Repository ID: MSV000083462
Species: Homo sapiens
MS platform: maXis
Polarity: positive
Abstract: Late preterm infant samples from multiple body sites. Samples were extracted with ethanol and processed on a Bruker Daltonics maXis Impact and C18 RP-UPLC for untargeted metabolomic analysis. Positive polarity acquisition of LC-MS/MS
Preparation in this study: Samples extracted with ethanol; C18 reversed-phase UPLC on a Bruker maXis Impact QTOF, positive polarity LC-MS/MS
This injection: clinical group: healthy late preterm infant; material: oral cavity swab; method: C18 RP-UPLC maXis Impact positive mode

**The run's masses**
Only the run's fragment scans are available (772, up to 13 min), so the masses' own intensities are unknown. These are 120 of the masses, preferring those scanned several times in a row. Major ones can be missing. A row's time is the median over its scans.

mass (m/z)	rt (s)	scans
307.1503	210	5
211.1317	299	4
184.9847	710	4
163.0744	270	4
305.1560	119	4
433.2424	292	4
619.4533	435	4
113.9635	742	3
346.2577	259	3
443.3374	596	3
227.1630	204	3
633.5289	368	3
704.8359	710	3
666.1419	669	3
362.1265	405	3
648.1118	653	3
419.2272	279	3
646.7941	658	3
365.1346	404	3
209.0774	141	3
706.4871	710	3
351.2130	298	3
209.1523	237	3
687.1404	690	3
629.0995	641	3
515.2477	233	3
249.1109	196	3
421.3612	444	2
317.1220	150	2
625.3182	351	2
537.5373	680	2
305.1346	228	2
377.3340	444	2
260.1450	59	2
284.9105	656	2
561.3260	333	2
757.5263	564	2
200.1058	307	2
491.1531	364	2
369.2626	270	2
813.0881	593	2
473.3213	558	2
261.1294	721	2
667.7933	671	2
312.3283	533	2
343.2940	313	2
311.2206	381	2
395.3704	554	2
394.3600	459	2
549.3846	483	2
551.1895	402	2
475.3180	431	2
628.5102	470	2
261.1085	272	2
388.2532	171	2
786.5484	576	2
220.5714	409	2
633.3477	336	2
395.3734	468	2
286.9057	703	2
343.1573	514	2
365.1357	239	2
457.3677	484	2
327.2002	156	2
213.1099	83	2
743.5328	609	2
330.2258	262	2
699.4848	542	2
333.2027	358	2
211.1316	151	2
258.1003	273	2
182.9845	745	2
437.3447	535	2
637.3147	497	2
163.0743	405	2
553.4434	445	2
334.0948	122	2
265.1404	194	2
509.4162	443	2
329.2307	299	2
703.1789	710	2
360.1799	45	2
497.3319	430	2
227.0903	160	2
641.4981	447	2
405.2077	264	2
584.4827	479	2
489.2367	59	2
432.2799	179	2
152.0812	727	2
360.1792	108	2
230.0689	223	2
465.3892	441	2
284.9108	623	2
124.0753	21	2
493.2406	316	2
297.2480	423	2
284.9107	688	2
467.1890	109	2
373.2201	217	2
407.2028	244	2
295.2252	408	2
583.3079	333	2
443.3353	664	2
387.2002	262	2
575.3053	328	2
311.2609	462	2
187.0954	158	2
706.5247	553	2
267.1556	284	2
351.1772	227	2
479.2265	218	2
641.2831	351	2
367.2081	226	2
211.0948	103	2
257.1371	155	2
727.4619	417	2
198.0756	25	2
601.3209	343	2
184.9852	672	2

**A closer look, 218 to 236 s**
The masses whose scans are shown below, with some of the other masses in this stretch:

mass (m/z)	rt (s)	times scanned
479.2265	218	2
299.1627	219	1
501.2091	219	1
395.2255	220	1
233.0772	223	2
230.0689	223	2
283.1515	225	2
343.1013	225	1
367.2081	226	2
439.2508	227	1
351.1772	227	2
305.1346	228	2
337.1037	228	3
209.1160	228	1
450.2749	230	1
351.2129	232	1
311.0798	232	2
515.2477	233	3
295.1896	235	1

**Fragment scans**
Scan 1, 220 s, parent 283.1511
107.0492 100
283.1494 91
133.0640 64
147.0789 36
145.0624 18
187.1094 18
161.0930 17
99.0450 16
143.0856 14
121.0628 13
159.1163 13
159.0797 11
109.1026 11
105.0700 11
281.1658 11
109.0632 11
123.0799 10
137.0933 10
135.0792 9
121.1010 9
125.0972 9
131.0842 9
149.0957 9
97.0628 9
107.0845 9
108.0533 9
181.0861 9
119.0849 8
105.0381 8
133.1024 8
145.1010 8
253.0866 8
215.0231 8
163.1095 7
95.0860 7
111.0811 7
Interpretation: Tentative composition C15H23O5+. This scan alone may not settle the call. (p = 0.71).
Peak formulas, by exact mass: 283.1494 = C15H23O5+ (precursor); 187.1094 = C13H15O+; 181.0861 = C10H13O3+; 163.1095 = C11H15O+; 159.1163 = C12H15+; 149.0957 = C10H13O+; 147.0789 = C10H11O+; 145.1010 = C11H13+; 145.0624 = C10H9O+; 143.0856 = C11H11+; 135.0792 = C9H11O+; 133.1024 = C10H13+; 133.0640 = C9H9O+; 131.0842 = C10H11+; 125.0972 = C8H13O+; 123.0799 = C8H11O+; 121.1010 = C9H13+; 121.0628 = C8H9O+; 119.0849 = C9H11+; 111.0811 = C7H11O+; 109.0632 = C7H9O+; 107.0845 = C8H11+; 107.0492 = C7H7O+; 105.0700 = C8H9+; 99.0450 = C5H7O2+; 97.0628 = C6H9O+; 95.0860 = C7H11+

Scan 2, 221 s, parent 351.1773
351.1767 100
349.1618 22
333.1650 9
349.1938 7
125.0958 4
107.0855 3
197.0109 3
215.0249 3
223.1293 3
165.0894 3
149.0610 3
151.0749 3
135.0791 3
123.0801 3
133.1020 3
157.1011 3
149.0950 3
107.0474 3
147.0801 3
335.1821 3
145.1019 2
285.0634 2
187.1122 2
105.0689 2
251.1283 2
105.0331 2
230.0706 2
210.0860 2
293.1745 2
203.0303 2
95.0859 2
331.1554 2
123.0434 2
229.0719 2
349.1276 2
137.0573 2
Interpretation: Losses from the precursor: H2O to 333.1650. Small ions: 107.0855 C8H11+, 95.0859 C7H11+.

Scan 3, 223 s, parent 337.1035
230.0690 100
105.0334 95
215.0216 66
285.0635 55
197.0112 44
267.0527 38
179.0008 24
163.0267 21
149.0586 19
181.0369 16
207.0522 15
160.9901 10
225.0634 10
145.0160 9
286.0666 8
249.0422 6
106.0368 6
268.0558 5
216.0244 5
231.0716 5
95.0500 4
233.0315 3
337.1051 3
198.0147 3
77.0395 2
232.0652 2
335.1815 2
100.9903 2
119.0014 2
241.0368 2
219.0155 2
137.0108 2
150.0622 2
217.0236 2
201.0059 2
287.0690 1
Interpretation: Likely Diethylene glycol dibenzoate, O=C(OCCOCCOC(=O)c1ccccc1)c1ccccc1 (C18H18O5, [M+Na]+). Much of the strong signal is not assigned to this ion.

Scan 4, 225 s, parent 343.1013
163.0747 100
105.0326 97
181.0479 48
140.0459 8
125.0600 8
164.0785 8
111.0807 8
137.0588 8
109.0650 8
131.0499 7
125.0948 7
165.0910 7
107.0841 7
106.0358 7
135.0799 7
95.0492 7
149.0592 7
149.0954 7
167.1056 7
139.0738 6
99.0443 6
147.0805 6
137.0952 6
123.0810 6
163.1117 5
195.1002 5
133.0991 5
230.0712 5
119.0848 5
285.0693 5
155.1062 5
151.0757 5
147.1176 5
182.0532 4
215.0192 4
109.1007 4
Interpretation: Tentatively COc1cc(C(=O)OCC2OC(O)C(O)C(O)C2O)cc(OC)c1O or a related isomer (C15H20O10, [M+H-H2O]+). This scan alone may not settle the call. (p = 0.50).
Candidates for C15H20O10 [M+H-H2O]+, with the chance of each: COc1cc(C(=O)OCC2OC(O)C(O)C(O)C2O)cc(OC)c1O 24%; Benzoic acid + 1O, 2MeO, O-Hex, COc1cc(C(=O)OC2OC(CO)C(O)C(O)C2O)cc(OC)c1O 7%; COc1cc(C(=O)OC2C(O)OC(CO)C(O)C2O)cc(OC)c1O 4%; COc1cc(C(=O)OC2C(O)C(O)OC(CO)C2O)cc(OC)c1O (in silico) 3%; none of these 62%
Peak formulas, by exact mass: 215.0192 = C8H7O7+; 195.1002 = C11H15O3+; 181.0479 = C9H9O4+; 167.1056 = C10H15O2+; 165.0910 = C10H13O2+; 163.1117 = C11H15O+; 163.0747 = C10H11O2+; 155.1062 = C9H15O2+; 151.0757 = C9H11O2+; 149.0954 = C10H13O+; 149.0592 = C9H9O2+; 147.1176 = C11H15+; 147.0805 = C10H11O+; 139.0738 = C8H11O2+; 137.0952 = C9H13O+; 137.0588 = C8H9O2+; 135.0799 = C9H11O+; 133.0991 = C10H13+; 131.0499 = C9H7O+; 125.0948 = C8H13O+; 125.0600 = C7H9O2+; 123.0810 = C8H11O+; 119.0848 = C9H11+; 111.0807 = C7H11O+; 109.1007 = C8H13+; 109.0650 = C7H9O+; 107.0841 = C8H11+; 105.0326 = C7H5O+; 99.0443 = C5H7O2+; 95.0492 = C6H7O+

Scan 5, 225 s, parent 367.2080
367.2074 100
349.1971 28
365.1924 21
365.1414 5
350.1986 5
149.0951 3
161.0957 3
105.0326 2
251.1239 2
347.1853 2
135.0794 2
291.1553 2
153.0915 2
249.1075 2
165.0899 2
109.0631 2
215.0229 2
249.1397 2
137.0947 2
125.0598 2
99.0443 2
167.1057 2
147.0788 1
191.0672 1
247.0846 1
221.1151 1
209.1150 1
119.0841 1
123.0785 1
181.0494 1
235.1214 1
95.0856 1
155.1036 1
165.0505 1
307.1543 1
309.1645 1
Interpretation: Tentative composition C18H32NaO6+. This scan alone may not settle the call. (p = 0.73).
Peak formulas, by exact mass: 367.2074 = C18H32NaO6+ (precursor); 349.1971 = C18H30NaO5+; 251.1239 = C12H20NaO4+; 249.1075 = C12H18NaO4+; 221.1151 = C11H18NaO3+; 181.0494 = C9H9O4+; 167.1057 = C10H15O2+; 165.0899 = C10H13O2+; 165.0505 = C7H10NaO3+; 161.0957 = C11H13O+; 155.1036 = C7H16NaO2+; 153.0915 = C9H13O2+; 149.0951 = C10H13O+; 135.0794 = C9H11O+; 125.0598 = C7H9O2+; 105.0326 = C7H5O+; 99.0443 = C5H7O2+; 95.0856 = C7H11+

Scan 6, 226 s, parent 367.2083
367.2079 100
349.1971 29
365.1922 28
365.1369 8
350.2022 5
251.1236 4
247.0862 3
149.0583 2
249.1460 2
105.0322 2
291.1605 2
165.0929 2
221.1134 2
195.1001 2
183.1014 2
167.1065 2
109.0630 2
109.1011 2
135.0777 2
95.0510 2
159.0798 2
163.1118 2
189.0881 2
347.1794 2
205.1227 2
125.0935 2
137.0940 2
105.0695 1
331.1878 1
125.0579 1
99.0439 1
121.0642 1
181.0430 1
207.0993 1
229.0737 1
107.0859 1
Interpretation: Tentative composition C18H32NaO6+. This scan alone may not settle the call.

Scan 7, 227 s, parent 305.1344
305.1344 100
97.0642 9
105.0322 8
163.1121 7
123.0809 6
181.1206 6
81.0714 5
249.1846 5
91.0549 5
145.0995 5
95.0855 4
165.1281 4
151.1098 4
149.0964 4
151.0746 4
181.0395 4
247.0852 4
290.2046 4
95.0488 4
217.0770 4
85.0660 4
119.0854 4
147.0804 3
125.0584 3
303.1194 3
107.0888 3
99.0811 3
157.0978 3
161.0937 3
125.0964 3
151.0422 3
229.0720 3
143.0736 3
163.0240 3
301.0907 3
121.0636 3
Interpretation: Tentative composition C15H22NaO5+. This scan alone may not settle the call. (p = 0.74).
Peak formulas, by exact mass: 305.1344 = C15H22NaO5+ (precursor); 165.1281 = C11H17O+; 163.1121 = C11H15O+; 151.0746 = C9H11O2+; 149.0964 = C10H13O+; 147.0804 = C10H11O+; 125.0964 = C8H13O+; 123.0809 = C8H11O+; 119.0854 = C9H11+; 99.0811 = C6H11O+; 97.0642 = C6H9O+; 95.0855 = C7H11+; 95.0488 = C6H7O+; 91.0549 = C7H7+; 85.0660 = C5H9O+; 81.0714 = C6H9+

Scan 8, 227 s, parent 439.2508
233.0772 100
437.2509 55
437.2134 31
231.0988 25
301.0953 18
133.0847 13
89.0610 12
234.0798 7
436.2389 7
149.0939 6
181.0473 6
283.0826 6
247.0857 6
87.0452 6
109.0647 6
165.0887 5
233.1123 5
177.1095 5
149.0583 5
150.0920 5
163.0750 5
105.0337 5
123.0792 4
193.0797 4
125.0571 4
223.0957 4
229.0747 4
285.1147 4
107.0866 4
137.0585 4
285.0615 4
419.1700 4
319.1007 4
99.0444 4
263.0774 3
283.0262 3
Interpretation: Small ions: 89.0610 C4H9O2+, 87.0452 C4H7O2+.

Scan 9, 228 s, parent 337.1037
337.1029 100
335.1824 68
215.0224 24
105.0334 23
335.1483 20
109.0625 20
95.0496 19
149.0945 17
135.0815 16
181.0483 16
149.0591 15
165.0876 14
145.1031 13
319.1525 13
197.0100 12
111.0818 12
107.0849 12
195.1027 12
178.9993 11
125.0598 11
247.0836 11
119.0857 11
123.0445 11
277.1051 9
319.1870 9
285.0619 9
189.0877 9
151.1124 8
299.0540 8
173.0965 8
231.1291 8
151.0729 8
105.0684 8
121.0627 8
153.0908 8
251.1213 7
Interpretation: Ion formula C18H18NaO5+; adduct and structure open. This scan alone may not settle the call.

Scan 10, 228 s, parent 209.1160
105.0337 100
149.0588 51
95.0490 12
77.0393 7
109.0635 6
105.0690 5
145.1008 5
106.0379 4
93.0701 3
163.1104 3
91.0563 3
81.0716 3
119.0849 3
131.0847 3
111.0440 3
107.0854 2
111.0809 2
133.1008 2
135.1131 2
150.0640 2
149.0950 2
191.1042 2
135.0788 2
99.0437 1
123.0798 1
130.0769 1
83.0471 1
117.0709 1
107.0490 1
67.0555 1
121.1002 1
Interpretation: C12H17O3+; most likely C12H16O3 as [M+H]+. No structure assigned. (p = 0.86). Class: Benzene and substituted derivatives. This scan alone may not settle the call.
Candidates for C12H16O3 [M+H]+, with the chance of each: 2-propoxyethyl benzoate, CCCOCCOC(=O)c1ccccc1 27%; 2-propan-2-yloxyethyl benzoate, CC(C)OCCOC(=O)c1ccccc1 7%; none of these 66%
Peak formulas, by exact mass: 149.0588 = C9H9O2+; 145.1008 = C11H13+; 109.0635 = C7H9O+; 105.0690 = C8H9+; 105.0337 = C7H5O+; 95.0490 = C6H7O+; 77.0393 = C6H5+

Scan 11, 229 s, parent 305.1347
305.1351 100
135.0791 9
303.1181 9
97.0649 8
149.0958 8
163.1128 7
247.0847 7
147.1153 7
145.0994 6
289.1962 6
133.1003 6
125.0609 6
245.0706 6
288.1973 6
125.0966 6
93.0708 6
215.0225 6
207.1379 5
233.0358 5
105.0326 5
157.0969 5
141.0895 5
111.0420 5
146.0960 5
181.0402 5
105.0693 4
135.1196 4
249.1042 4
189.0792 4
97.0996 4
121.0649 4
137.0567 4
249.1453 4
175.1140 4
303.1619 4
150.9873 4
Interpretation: Tentative composition C15H22NaO5+. This scan alone may not settle the call. (p = 0.75).
Peak formulas, by exact mass: 305.1351 = C15H22NaO5+ (precursor); 207.1379 = C13H19O2+; 163.1128 = C11H15O+; 149.0958 = C10H13O+; 137.0567 = C6H10NaO2+; 133.1003 = C10H13+; 125.0966 = C8H13O+; 125.0609 = C7H9O2+; 121.0649 = C8H9O+; 105.0693 = C8H9+; 105.0326 = C7H5O+; 97.0996 = C7H13+; 97.0649 = C6H9O+; 93.0708 = C7H9+

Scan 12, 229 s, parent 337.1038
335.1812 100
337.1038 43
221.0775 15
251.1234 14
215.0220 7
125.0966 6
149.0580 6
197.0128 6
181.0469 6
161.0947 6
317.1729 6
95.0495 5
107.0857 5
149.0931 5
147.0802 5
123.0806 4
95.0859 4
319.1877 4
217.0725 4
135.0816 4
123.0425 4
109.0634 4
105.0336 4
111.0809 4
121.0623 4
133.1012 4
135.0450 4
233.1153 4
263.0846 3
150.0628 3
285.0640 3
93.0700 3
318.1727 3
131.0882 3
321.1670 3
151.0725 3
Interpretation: Tentative composition C18H18NaO5+. This scan alone may not settle the call.

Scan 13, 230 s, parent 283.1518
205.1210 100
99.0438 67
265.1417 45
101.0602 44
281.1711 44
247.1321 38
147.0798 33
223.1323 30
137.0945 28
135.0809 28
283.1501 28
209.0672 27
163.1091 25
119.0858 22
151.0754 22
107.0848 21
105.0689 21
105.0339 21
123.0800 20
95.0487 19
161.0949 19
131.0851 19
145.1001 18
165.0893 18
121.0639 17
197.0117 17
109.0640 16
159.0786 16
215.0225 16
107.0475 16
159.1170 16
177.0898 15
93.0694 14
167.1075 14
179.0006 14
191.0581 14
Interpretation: C15H23O5+; most likely C15H22O5 as [M+H]+. No structure assigned. (p = 0.74).
Peak formulas, by exact mass: 283.1501 = C15H23O5+ (precursor); 265.1417 = C15H21O4+; 247.1321 = C15H19O3+; 223.1323 = C13H19O3+; 205.1210 = C13H17O2+; 177.0898 = C11H13O2+; 167.1075 = C10H15O2+; 165.0893 = C10H13O2+; 163.1091 = C11H15O+; 161.0949 = C11H13O+; 159.1170 = C12H15+; 151.0754 = C9H11O2+; 147.0798 = C10H11O+; 145.1001 = C11H13+; 137.0945 = C9H13O+; 135.0809 = C9H11O+; 131.0851 = C10H11+; 123.0800 = C8H11O+; 121.0639 = C8H9O+; 119.0858 = C9H11+; 109.0640 = C7H9O+; 107.0848 = C8H11+; 107.0475 = C7H7O+; 105.0689 = C8H9+; 105.0339 = C7H5O+; 101.0602 = C5H9O2+; 99.0438 = C5H7O2+; 95.0487 = C6H7O+; 93.0694 = C7H9+

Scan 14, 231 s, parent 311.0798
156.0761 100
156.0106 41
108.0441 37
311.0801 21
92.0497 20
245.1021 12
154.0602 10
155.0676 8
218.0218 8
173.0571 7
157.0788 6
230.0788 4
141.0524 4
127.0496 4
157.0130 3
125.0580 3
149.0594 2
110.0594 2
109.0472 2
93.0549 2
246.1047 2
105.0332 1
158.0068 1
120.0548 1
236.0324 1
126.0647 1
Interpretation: Likely Sulfadimethoxine, COc1cc(NS(=O)(=O)c2ccc(N)cc2)nc(OC)n1 (C12H14N4O4S, [M+H]+). (p = 0.79). Class: Benzene and substituted derivatives.
Candidates for C12H14N4O4S [M+H]+, with the chance of each: Sulfadimethoxine, COc1cc(NS(=O)(=O)c2ccc(N)cc2)nc(OC)n1 79%; sulphamoprine, COc1cc(OC)nc(NS(=O)(=O)c2ccc(N)cc2)n1 9%; Sulfadoxine, COc1ncnc(NS(=O)(=O)c2ccc(N)cc2)c1OC 5%; none of these 7%
Peak formulas, by exact mass: 311.0801 = C12H15N4O4S+ (precursor); 245.1021 = C12H13N4O2+; 218.0218 = C6H8N3O4S+ (*S(=O)(=O)Nc1cc(OC)nc(OC)n1); 156.0761 = C6H10N3O2+ (*Nc1cc(OC)nc(OC)n1); 156.0106 = C6H6NO2S+ (*S(=O)(=O)c1ccc(N)cc1); 154.0602 = C6H8N3O2+ (*Nc1cc(OC)nc(OC)n1); 108.0441 = C6H6NO+; 92.0497 = C6H6N+ (*c1ccc(N)cc1)

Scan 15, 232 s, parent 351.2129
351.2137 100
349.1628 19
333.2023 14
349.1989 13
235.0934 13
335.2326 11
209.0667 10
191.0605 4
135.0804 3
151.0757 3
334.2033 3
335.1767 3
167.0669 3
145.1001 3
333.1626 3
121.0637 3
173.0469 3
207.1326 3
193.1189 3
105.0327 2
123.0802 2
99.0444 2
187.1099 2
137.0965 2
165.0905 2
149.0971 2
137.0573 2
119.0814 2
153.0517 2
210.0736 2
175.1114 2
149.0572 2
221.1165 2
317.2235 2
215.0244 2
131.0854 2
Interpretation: Tentative composition C18H32NaO5+. This scan alone may not settle the call.

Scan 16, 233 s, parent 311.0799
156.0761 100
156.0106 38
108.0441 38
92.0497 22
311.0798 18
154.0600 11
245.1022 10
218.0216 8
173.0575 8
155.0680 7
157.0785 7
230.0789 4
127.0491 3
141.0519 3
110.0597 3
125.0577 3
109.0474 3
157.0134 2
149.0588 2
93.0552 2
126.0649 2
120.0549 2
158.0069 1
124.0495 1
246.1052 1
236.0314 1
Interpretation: Likely Sulfadimethoxine, COc1cc(NS(=O)(=O)c2ccc(N)cc2)nc(OC)n1 (C12H14N4O4S, [M+H]+). (p = 0.79). Class: Benzene and substituted derivatives.
Candidates for C12H14N4O4S [M+H]+, with the chance of each: Sulfadimethoxine, COc1cc(NS(=O)(=O)c2ccc(N)cc2)nc(OC)n1 79%; sulphamoprine, COc1cc(OC)nc(NS(=O)(=O)c2ccc(N)cc2)n1 9%; Sulfadoxine, COc1ncnc(NS(=O)(=O)c2ccc(N)cc2)c1OC 5%; none of these 7%
Peak formulas, by exact mass: 311.0798 = C12H15N4O4S+ (precursor); 245.1022 = C12H13N4O2+; 218.0216 = C6H8N3O4S+ (*S(=O)(=O)Nc1cc(OC)nc(OC)n1); 156.0761 = C6H10N3O2+ (*Nc1cc(OC)nc(OC)n1); 156.0106 = C6H6NO2S+ (*S(=O)(=O)c1ccc(N)cc1); 154.0600 = C6H8N3O2+ (*Nc1cc(OC)nc(OC)n1); 108.0441 = C6H6NO+; 92.0497 = C6H6N+ (*c1ccc(N)cc1)

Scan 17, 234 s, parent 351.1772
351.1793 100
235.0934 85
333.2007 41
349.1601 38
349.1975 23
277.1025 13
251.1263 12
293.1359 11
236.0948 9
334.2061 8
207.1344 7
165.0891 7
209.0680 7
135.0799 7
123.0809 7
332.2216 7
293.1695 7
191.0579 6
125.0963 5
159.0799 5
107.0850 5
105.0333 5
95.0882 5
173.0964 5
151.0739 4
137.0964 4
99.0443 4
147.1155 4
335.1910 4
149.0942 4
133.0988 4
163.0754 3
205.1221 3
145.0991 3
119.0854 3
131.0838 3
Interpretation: Tentative composition C17H28NaO6+.

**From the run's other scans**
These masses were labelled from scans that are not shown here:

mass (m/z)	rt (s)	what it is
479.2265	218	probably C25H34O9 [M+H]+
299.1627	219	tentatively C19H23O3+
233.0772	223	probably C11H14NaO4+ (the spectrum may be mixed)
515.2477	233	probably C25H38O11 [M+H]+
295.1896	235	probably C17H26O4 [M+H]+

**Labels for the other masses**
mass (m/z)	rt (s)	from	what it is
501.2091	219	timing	probably [M+Na]+ of the molecule that gives 479.2265 (C25H34O9)
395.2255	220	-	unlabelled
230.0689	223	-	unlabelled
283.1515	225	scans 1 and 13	probably C15H22O5 [M+H]+
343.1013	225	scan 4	tentatively COc1cc(C(=O)OCC2OC(O)C(O)C(O)C2O)cc(OC)c1O or an isomer, C15H20O10 [M+H-H2O]+
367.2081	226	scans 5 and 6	tentatively C18H32NaO6+
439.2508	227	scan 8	unlabelled
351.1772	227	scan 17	tentatively C17H28NaO6+
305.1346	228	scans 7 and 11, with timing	probably [M+Na]+ of the molecule that gives 283.1515 (C15H22O5)
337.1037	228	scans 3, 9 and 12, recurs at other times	likely Diethylene glycol dibenzoate, C18H18O5 [M+Na]+ (the spectrum may be mixed), usually a lab contaminant (perhaps background, or a peak's tail)
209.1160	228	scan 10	probably C12H16O3 [M+H]+
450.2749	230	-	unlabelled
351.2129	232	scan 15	tentatively C18H32NaO5+
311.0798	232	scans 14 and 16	likely Sulfadimethoxine, C12H14N4O4S [M+H]+, often an added standard

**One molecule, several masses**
- At 218 s, 2 masses probably come from one molecule, C25H34O9: 479.2265 [M+H]+ and 501.2091 [M+Na]+.
- At 225 s, 2 masses probably come from one molecule, C15H22O5: 283.1515 [M+H]+ and 305.1346 [M+Na]+.